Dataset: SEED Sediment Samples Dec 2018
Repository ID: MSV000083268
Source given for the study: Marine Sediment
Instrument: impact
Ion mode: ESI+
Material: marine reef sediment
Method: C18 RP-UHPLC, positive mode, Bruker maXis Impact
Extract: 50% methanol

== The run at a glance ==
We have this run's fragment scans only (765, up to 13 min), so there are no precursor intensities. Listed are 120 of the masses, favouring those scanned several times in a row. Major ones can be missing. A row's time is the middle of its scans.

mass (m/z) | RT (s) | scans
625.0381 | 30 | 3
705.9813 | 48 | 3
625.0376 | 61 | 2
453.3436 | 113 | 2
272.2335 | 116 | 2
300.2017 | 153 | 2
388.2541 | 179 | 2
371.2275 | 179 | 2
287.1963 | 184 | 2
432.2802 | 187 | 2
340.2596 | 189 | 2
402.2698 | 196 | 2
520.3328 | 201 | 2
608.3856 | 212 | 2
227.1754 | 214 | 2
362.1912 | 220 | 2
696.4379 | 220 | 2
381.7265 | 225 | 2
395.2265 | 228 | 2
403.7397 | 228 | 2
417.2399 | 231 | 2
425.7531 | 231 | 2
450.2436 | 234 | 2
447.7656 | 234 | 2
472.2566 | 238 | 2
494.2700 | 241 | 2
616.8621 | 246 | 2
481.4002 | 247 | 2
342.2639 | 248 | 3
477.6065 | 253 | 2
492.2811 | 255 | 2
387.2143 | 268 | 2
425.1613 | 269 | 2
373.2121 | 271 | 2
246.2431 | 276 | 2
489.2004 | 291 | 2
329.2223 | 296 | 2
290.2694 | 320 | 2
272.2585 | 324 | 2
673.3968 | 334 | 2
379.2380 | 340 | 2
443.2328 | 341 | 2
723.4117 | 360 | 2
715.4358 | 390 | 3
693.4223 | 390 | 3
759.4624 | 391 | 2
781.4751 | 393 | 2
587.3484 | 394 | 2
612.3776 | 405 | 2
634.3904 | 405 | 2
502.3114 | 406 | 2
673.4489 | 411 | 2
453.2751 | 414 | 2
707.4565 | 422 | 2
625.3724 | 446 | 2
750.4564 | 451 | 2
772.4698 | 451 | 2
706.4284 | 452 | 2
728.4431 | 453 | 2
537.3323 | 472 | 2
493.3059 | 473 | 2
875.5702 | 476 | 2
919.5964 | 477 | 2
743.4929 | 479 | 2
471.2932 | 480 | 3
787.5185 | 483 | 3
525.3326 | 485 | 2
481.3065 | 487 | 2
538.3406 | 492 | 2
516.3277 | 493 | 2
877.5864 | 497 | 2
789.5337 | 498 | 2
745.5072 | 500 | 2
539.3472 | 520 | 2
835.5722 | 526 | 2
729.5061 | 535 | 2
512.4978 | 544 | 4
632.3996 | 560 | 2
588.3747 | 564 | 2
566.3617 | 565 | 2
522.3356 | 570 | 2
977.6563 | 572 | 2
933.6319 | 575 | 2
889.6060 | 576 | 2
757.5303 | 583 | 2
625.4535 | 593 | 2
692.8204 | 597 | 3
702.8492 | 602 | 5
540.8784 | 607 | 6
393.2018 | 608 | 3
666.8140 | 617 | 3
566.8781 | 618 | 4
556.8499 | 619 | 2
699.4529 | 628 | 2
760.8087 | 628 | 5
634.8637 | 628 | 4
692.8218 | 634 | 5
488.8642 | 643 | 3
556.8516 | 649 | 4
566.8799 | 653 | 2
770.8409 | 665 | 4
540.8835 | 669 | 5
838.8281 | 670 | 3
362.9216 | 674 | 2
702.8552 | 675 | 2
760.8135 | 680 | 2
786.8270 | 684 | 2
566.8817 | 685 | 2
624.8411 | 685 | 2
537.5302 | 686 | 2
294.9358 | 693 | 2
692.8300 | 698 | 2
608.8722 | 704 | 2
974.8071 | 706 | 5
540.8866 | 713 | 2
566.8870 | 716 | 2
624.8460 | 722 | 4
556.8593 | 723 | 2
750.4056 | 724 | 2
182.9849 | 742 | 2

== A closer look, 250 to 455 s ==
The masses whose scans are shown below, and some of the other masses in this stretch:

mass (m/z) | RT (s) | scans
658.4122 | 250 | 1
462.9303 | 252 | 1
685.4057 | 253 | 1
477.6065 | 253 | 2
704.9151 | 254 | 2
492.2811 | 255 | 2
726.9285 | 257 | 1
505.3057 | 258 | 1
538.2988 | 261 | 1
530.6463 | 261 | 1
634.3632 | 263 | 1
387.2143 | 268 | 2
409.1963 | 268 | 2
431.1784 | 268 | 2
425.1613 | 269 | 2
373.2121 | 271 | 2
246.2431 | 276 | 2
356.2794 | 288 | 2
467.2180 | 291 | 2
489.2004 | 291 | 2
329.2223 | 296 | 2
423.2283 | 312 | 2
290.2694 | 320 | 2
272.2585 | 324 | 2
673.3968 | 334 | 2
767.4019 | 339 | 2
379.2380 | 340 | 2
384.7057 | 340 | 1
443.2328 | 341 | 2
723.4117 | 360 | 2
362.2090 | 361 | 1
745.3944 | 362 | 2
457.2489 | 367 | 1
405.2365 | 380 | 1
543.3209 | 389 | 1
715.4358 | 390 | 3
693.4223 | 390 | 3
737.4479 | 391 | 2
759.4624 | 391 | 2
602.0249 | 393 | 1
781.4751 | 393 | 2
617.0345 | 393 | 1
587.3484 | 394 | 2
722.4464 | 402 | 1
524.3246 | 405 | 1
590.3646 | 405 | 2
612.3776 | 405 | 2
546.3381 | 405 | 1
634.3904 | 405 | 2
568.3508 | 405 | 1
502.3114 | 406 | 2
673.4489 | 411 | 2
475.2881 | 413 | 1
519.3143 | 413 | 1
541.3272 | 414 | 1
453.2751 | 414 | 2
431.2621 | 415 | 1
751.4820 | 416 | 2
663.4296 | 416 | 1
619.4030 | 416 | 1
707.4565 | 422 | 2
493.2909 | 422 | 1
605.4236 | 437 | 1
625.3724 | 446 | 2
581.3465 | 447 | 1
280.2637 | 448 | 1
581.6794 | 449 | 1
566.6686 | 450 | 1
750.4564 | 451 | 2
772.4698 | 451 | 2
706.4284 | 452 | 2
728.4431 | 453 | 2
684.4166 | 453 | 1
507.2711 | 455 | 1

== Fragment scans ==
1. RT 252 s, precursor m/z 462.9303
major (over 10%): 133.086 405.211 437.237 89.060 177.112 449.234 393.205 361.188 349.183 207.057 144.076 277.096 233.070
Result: By mass alone: 144.076 C5H10N3O2+, 133.086 C6H13O3+, 89.060 C4H9O2+. Possible markers: 133.086 (polyethylene glycol unit), 89.060 (polyethylene glycol unit). No formula scored well. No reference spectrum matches.

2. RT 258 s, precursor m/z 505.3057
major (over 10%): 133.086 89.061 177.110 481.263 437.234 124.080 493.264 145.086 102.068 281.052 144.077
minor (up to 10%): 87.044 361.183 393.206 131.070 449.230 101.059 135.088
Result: By mass alone: 145.086 C7H13O3+, 133.086 C6H13O3+, 101.059 C5H9O2+, 87.044 C4H7O2+. Possible markers: 133.086 (polyethylene glycol unit). No formula scored well. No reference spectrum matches.

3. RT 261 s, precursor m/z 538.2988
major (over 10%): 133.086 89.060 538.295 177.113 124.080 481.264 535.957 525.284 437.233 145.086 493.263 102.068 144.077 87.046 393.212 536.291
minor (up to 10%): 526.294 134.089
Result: By mass alone: 145.086 C7H13O3+, 133.086 C6H13O3+. Possible markers: 133.086 (polyethylene glycol unit). No formula scored well. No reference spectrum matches.

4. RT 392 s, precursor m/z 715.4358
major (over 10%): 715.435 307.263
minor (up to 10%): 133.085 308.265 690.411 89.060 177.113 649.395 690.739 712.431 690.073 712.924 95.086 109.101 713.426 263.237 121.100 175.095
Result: By mass alone: 109.101 C8H13+, 95.086 C7H11+, 89.060 C4H9O2+. No formula scored well. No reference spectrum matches.

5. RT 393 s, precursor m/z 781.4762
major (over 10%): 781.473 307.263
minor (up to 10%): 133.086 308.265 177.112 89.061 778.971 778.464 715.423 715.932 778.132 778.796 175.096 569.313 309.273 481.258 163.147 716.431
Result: Best ion formula, uncertain: C42H69O13+. This scan alone may not settle the call. (p = 0.68).
Annotated peaks:
m/z 89.061 C4H9O2+
m/z 133.086 C6H13O3+
m/z 163.147 C12H19+
m/z 175.096 C8H15O4+
m/z 177.112 C8H17O4+
m/z 307.263 C20H35O2+
m/z 781.473 C42H69O13+ (precursor)

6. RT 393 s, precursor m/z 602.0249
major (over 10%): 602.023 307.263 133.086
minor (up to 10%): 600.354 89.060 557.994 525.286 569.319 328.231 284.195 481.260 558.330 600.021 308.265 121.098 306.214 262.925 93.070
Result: By mass alone: 133.086 C6H13O3+, 93.070 C7H9+, 89.060 C4H9O2+. Possible markers: 133.086 (polyethylene glycol unit), 89.060 (polyethylene glycol unit). No formula scored well. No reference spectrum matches.

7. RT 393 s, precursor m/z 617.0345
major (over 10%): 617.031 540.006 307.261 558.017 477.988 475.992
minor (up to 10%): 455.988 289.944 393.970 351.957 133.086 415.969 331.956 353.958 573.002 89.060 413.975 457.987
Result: By mass alone: 133.086 C6H13O3+, 89.060 C4H9O2+. No formula scored well. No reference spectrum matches.

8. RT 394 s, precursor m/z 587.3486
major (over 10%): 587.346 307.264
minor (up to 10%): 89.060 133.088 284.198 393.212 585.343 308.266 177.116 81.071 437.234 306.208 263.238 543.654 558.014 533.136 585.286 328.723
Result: No formula scored well. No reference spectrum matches.

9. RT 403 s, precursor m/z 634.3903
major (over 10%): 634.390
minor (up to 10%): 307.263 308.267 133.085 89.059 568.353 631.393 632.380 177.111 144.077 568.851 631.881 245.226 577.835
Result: By mass alone: 144.077 C5H10N3O2+, 89.059 C4H9O2+. No formula scored well. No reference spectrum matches.

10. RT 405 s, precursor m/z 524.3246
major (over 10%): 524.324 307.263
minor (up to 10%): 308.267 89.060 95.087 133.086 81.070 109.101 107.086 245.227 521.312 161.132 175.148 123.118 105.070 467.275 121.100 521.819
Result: By mass alone: 161.132 C12H17+, 133.086 C6H13O3+, 109.101 C8H13+, 105.070 C8H9+, 81.070 C6H9+. Possible markers: 133.086 (polyethylene glycol unit). No formula scored well. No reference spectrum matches.

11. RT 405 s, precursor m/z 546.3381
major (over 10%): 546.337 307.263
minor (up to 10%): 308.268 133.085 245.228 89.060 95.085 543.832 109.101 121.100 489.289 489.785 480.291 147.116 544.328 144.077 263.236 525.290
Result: By mass alone: 144.077 C5H10N3O2+, 109.101 C8H13+, 95.085 C7H11+, 89.060 C4H9O2+. No formula scored well. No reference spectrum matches.

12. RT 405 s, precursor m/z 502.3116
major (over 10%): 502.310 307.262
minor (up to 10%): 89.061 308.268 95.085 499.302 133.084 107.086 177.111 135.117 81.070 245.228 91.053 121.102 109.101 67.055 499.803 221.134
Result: By mass alone: 135.117 C10H15+, 109.101 C8H13+, 107.086 C8H11+, 95.085 C7H11+, 81.070 C6H9+. No formula scored well. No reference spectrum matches.

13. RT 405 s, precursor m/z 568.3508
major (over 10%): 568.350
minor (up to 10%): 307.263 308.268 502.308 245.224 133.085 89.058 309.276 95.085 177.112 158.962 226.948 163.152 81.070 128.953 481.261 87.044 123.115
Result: Best ion formula, uncertain: C30H50NO9+. This spectrum alone may not be enough to confirm it.

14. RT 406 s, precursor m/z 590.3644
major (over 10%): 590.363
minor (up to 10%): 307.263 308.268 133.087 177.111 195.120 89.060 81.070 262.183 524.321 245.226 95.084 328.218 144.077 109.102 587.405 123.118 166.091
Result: By mass alone: 89.060 C4H9O2+, 81.070 C6H9+. No formula scored well. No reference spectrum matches.

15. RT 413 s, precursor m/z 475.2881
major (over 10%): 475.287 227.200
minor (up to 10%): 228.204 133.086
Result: Formula candidates: C28H43O4S+, score 0.22. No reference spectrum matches.

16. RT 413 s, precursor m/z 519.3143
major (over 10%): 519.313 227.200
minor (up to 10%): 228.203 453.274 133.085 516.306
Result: Formula candidates: C30H47O5S+, score 0.11. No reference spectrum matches.

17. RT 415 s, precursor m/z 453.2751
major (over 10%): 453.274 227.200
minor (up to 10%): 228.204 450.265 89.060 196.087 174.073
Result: Tentatively Repaglinide, CCOc1cc(CC(=O)NC(CC(C)C)c2ccccc2N2CCCCC2)ccc1C(=O)O (C27H36N2O4, [M+H]+). This scan alone may not settle the call. (p = 0.56).
Ranked candidates for C27H36N2O4 [M+H]+:
Repaglinide, CCOc1cc(CC(=O)NC(CC(C)C)c2ccccc2N2CCCCC2)ccc1C(=O)O: 0.56
none of these: 0.44
Annotated peaks:
m/z 227.200 C14H27O2+
m/z 453.274 C27H37N2O4+ (precursor)

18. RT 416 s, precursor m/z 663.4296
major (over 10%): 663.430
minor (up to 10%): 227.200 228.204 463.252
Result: Tentatively CCCCCCCCCCCC(=O)OCCOCCOCCOCCOCCOCCOCCOCCOCCOCCO or a related isomer (C32H64O12, [M+Na]+). (p = 0.63).
Annotated peaks:
m/z 227.200 C14H27O2+
m/z 463.252 C20H40NaO10+
m/z 663.430 C32H64NaO12+ (precursor)

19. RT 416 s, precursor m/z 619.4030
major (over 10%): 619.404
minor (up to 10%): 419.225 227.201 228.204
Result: Tentatively CCCCCCCCCCCC(=O)OCCOCCOCCOCCOCCOCCOCCOCCOCCO or a related isomer (C30H60O11, [M+Na]+). (p = 0.51).
Annotated peaks:
m/z 227.201 C14H27O2+
m/z 419.225 C18H36NaO9+
m/z 619.404 C30H60NaO11+ (precursor)

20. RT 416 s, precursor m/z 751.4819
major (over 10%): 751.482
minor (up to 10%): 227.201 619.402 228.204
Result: Best ion formula, uncertain: C36H72NaO14+. (p = 0.88).
Ranked candidates for C36H72O14 [M+Na]+:
CCCCCCCCCCCC(=O)OCCOCCOCCOCCOCCOCCOCCOCCOCCOCCOCCOCCO: 0.26
none of these: 0.74
Annotated peaks:
m/z 227.201 C14H27O2+
m/z 619.402 C30H60NaO11+
m/z 751.482 C36H72NaO14+ (precursor)

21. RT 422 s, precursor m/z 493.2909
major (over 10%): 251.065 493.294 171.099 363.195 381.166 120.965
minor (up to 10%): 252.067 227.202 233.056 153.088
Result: C22H47NaO8P+; most likely C22H47O8P as [M+Na]+. No structure assigned. (p = 0.82).
Annotated peaks:
m/z 171.099 C7H16NaO3+
m/z 251.065 C7H17NaO6P+
m/z 493.294 C22H47NaO8P+ (precursor)

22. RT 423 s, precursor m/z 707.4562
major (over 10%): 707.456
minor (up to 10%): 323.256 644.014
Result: Tentatively CCCCCCCCCCCC(=O)OCCOCCOCCOCCOCCOCCOCCOCCOCCOCCOCCO or a related isomer (C34H68O13, [M+Na]+). This scan alone may not settle the call. (p = 0.65).
Annotated peaks:
m/z 323.256 C18H36NaO3+
m/z 707.456 C34H68NaO13+ (precursor)

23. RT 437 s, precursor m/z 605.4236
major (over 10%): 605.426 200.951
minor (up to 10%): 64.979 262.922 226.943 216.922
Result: Best ion formula, uncertain: C30H62NaO10+. This ion alone may not settle the call.

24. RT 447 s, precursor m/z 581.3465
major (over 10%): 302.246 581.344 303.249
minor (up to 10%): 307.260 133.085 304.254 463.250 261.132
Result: Best ion formula, uncertain: C33H50NaO7+. This scan alone may not settle the call. (p = 0.74).
Annotated peaks:
m/z 307.260 C18H36NaO2+
m/z 581.344 C33H50NaO7+ (precursor)

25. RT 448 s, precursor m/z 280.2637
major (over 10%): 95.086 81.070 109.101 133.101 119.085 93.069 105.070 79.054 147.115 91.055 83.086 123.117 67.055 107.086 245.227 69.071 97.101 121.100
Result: Tentatively the lipid FA 18:2 amide (C18H33NO, [M+H]+). (p = 0.55).
Annotated peaks:
m/z 67.055 C5H7+
m/z 69.071 C5H9+
m/z 79.054 C6H7+
m/z 81.070 C6H9+
m/z 83.086 C6H11+
m/z 91.055 C7H7+
m/z 93.069 C7H9+
m/z 95.086 C7H11+
m/z 97.101 C7H13+
m/z 105.070 C8H9+
m/z 107.086 C8H11+
m/z 109.101 C8H13+
m/z 119.085 C9H11+
m/z 123.117 C9H15+
m/z 133.101 C10H13+
m/z 245.227 C18H29+

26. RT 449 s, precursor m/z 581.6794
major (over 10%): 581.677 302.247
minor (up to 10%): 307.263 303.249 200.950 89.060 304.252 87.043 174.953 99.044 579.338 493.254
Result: By mass alone: 99.044 C5H7O2+, 89.060 C4H9O2+. No formula scored well. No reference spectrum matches.

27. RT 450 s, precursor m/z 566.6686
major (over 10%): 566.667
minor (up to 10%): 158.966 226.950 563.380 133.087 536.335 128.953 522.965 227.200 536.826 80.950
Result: Reads as inorganic or metal-containing ion. (p = 0.65)

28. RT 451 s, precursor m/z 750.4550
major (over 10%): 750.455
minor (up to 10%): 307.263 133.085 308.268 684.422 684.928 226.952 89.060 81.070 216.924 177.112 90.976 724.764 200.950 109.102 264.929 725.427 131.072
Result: By mass alone: 89.060 C4H9O2+, 81.070 C6H9+. Possible markers: 89.060 (polyethylene glycol unit). No formula scored well. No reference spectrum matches.

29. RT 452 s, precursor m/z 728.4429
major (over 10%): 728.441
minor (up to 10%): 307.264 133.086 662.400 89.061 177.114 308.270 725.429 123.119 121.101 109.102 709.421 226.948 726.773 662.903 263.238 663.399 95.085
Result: By mass alone: 133.086 C6H13O3+, 121.101 C9H13+, 95.085 C7H11+. Possible markers: 133.086 (polyethylene glycol unit). No formula scored well. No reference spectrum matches.

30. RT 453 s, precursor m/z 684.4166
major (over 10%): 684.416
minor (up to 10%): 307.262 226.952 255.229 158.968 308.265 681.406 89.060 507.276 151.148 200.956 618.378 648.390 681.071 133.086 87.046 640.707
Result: By mass alone: 151.148 C11H19+, 133.086 C6H13O3+, 89.060 C4H9O2+. Possible markers: 133.086 (polyethylene glycol unit), 89.060 (polyethylene glycol unit). No formula scored well. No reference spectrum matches.

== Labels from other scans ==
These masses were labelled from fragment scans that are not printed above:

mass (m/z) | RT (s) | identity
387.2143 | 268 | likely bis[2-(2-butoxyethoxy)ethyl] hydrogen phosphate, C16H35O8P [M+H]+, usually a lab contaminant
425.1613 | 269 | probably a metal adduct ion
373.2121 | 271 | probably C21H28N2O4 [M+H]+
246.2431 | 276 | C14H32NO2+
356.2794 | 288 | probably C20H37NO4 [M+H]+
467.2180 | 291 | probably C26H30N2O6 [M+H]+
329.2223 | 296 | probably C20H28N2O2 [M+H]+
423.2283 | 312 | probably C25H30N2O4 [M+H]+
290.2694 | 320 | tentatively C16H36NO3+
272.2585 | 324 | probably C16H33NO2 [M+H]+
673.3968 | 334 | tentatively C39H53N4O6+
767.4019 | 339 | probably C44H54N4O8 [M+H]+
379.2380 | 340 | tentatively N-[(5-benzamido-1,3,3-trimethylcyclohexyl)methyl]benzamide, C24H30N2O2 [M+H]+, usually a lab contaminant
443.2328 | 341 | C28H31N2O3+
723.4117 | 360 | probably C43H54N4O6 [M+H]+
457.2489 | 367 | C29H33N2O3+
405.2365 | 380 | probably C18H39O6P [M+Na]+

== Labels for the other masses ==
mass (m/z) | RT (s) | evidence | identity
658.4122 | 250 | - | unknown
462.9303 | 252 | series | likely a PEG-type polymer or detergent, in a series 44.026 Da apart in neutral mass
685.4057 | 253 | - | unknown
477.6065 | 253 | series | likely a PEG-type polymer or detergent, in a series 44.026 Da apart in neutral mass
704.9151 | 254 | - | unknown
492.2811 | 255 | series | likely a PEG-type polymer or detergent, in a series 44.026 Da apart in neutral mass
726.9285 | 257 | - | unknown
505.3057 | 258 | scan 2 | unknown
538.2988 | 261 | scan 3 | unknown
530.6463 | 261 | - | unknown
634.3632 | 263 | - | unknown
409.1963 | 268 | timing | probably [M+Na]+ of the molecule that gives 387.2143 (C16H35O8P), usually a lab contaminant
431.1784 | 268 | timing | probably [M+2Na-H]+ of the molecule that gives 387.2143 (C16H35O8P), usually a lab contaminant
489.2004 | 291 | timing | probably [M+Na]+ of the molecule that gives 467.2180 (C26H30N2O6)
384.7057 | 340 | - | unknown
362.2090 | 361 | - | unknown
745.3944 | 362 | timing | probably [M+Na]+ of the molecule that gives 723.4117 (C43H54N4O6)
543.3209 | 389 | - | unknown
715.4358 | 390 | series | likely a PEG-type polymer or detergent, in a series 44.026 Da apart in neutral mass
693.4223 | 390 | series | likely a PEG-type polymer or detergent, in a series 44.026 Da apart in neutral mass
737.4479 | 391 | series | likely a PEG-type polymer or detergent, in a series 44.026 Da apart in neutral mass
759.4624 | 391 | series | likely a PEG-type polymer or detergent, in a series 44.026 Da apart in neutral mass
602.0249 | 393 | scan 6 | unknown
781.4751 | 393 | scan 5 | tentatively C42H69O13+, in a PEG-type series, so probably a contaminant
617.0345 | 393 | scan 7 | unknown
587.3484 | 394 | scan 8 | unknown
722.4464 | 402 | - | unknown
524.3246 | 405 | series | likely a PEG-type polymer or detergent, in a series 44.026 Da apart in neutral mass
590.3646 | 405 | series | likely a PEG-type polymer or detergent, in a series 44.026 Da apart in neutral mass
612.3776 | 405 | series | likely a PEG-type polymer or detergent, in a series 44.026 Da apart in neutral mass
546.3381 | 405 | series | likely a PEG-type polymer or detergent, in a series 44.026 Da apart in neutral mass
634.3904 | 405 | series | likely a PEG-type polymer or detergent, in a series 44.026 Da apart in neutral mass
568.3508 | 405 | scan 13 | tentatively C30H50NO9+, in a PEG-type series, so probably a contaminant
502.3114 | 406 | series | likely a PEG-type polymer or detergent, in a series 44.026 Da apart in neutral mass
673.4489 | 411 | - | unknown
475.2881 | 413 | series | likely a PEG-type polymer or detergent, in a series 44.026 Da apart in neutral mass
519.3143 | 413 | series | likely a PEG-type polymer or detergent, in a series 44.026 Da apart in neutral mass
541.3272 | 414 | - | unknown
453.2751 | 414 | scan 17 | tentatively Repaglinide, C27H36N2O4 [M+H]+
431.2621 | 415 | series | likely a PEG-type polymer or detergent, in a series 44.026 Da apart in neutral mass
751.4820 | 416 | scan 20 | tentatively C36H72NaO14+, in a PEG-type series, so probably a contaminant
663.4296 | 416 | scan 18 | tentatively CCCCCCCCCCCC(=O)OCCOCCOCCOCCOCCOCCOCCOCCOCCOCCO or an isomer, C32H64O12 [M+Na]+, usually a lab contaminant
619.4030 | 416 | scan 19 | tentatively CCCCCCCCCCCC(=O)OCCOCCOCCOCCOCCOCCOCCOCCOCCO or an isomer, C30H60O11 [M+Na]+, usually a lab contaminant
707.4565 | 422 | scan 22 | tentatively CCCCCCCCCCCC(=O)OCCOCCOCCOCCOCCOCCOCCOCCOCCOCCOCCO or an isomer, C34H68O13 [M+Na]+, usually a lab contaminant
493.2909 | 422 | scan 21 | probably C22H47O8P [M+Na]+
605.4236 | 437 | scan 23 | tentatively C30H62NaO10+
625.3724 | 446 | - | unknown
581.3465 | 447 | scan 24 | tentatively C33H50NaO7+
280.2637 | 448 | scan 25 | tentatively FA 18:2 amide, C18H33NO [M+H]+
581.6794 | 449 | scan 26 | unknown
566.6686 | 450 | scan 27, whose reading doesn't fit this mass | unknown
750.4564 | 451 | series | likely a PEG-type polymer or detergent, in a series 44.026 Da apart in neutral mass
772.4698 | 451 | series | likely a PEG-type polymer or detergent, in a series 44.026 Da apart in neutral mass
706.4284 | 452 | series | likely a PEG-type polymer or detergent, in a series 44.026 Da apart in neutral mass
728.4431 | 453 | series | likely a PEG-type polymer or detergent, in a series 44.026 Da apart in neutral mass
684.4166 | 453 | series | likely a PEG-type polymer or detergent, in a series 44.026 Da apart in neutral mass
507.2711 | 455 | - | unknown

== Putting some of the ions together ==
- At 268 s, 3 masses probably come from one molecule, likely bis[2-(2-butoxyethoxy)ethyl] hydrogen phosphate (C16H35O8P), usually a lab contaminant: 387.2143 [M+H]+, 409.1963 [M+Na]+ and 431.1784 [M+2Na-H]+.
- At 291 s, 2 masses probably come from one molecule, C26H30N2O6: 467.2180 [M+H]+ and 489.2004 [M+Na]+.
- At 360 s, 2 masses probably come from one molecule, C43H54N4O6: 723.4117 [M+H]+ and 745.3944 [M+Na]+.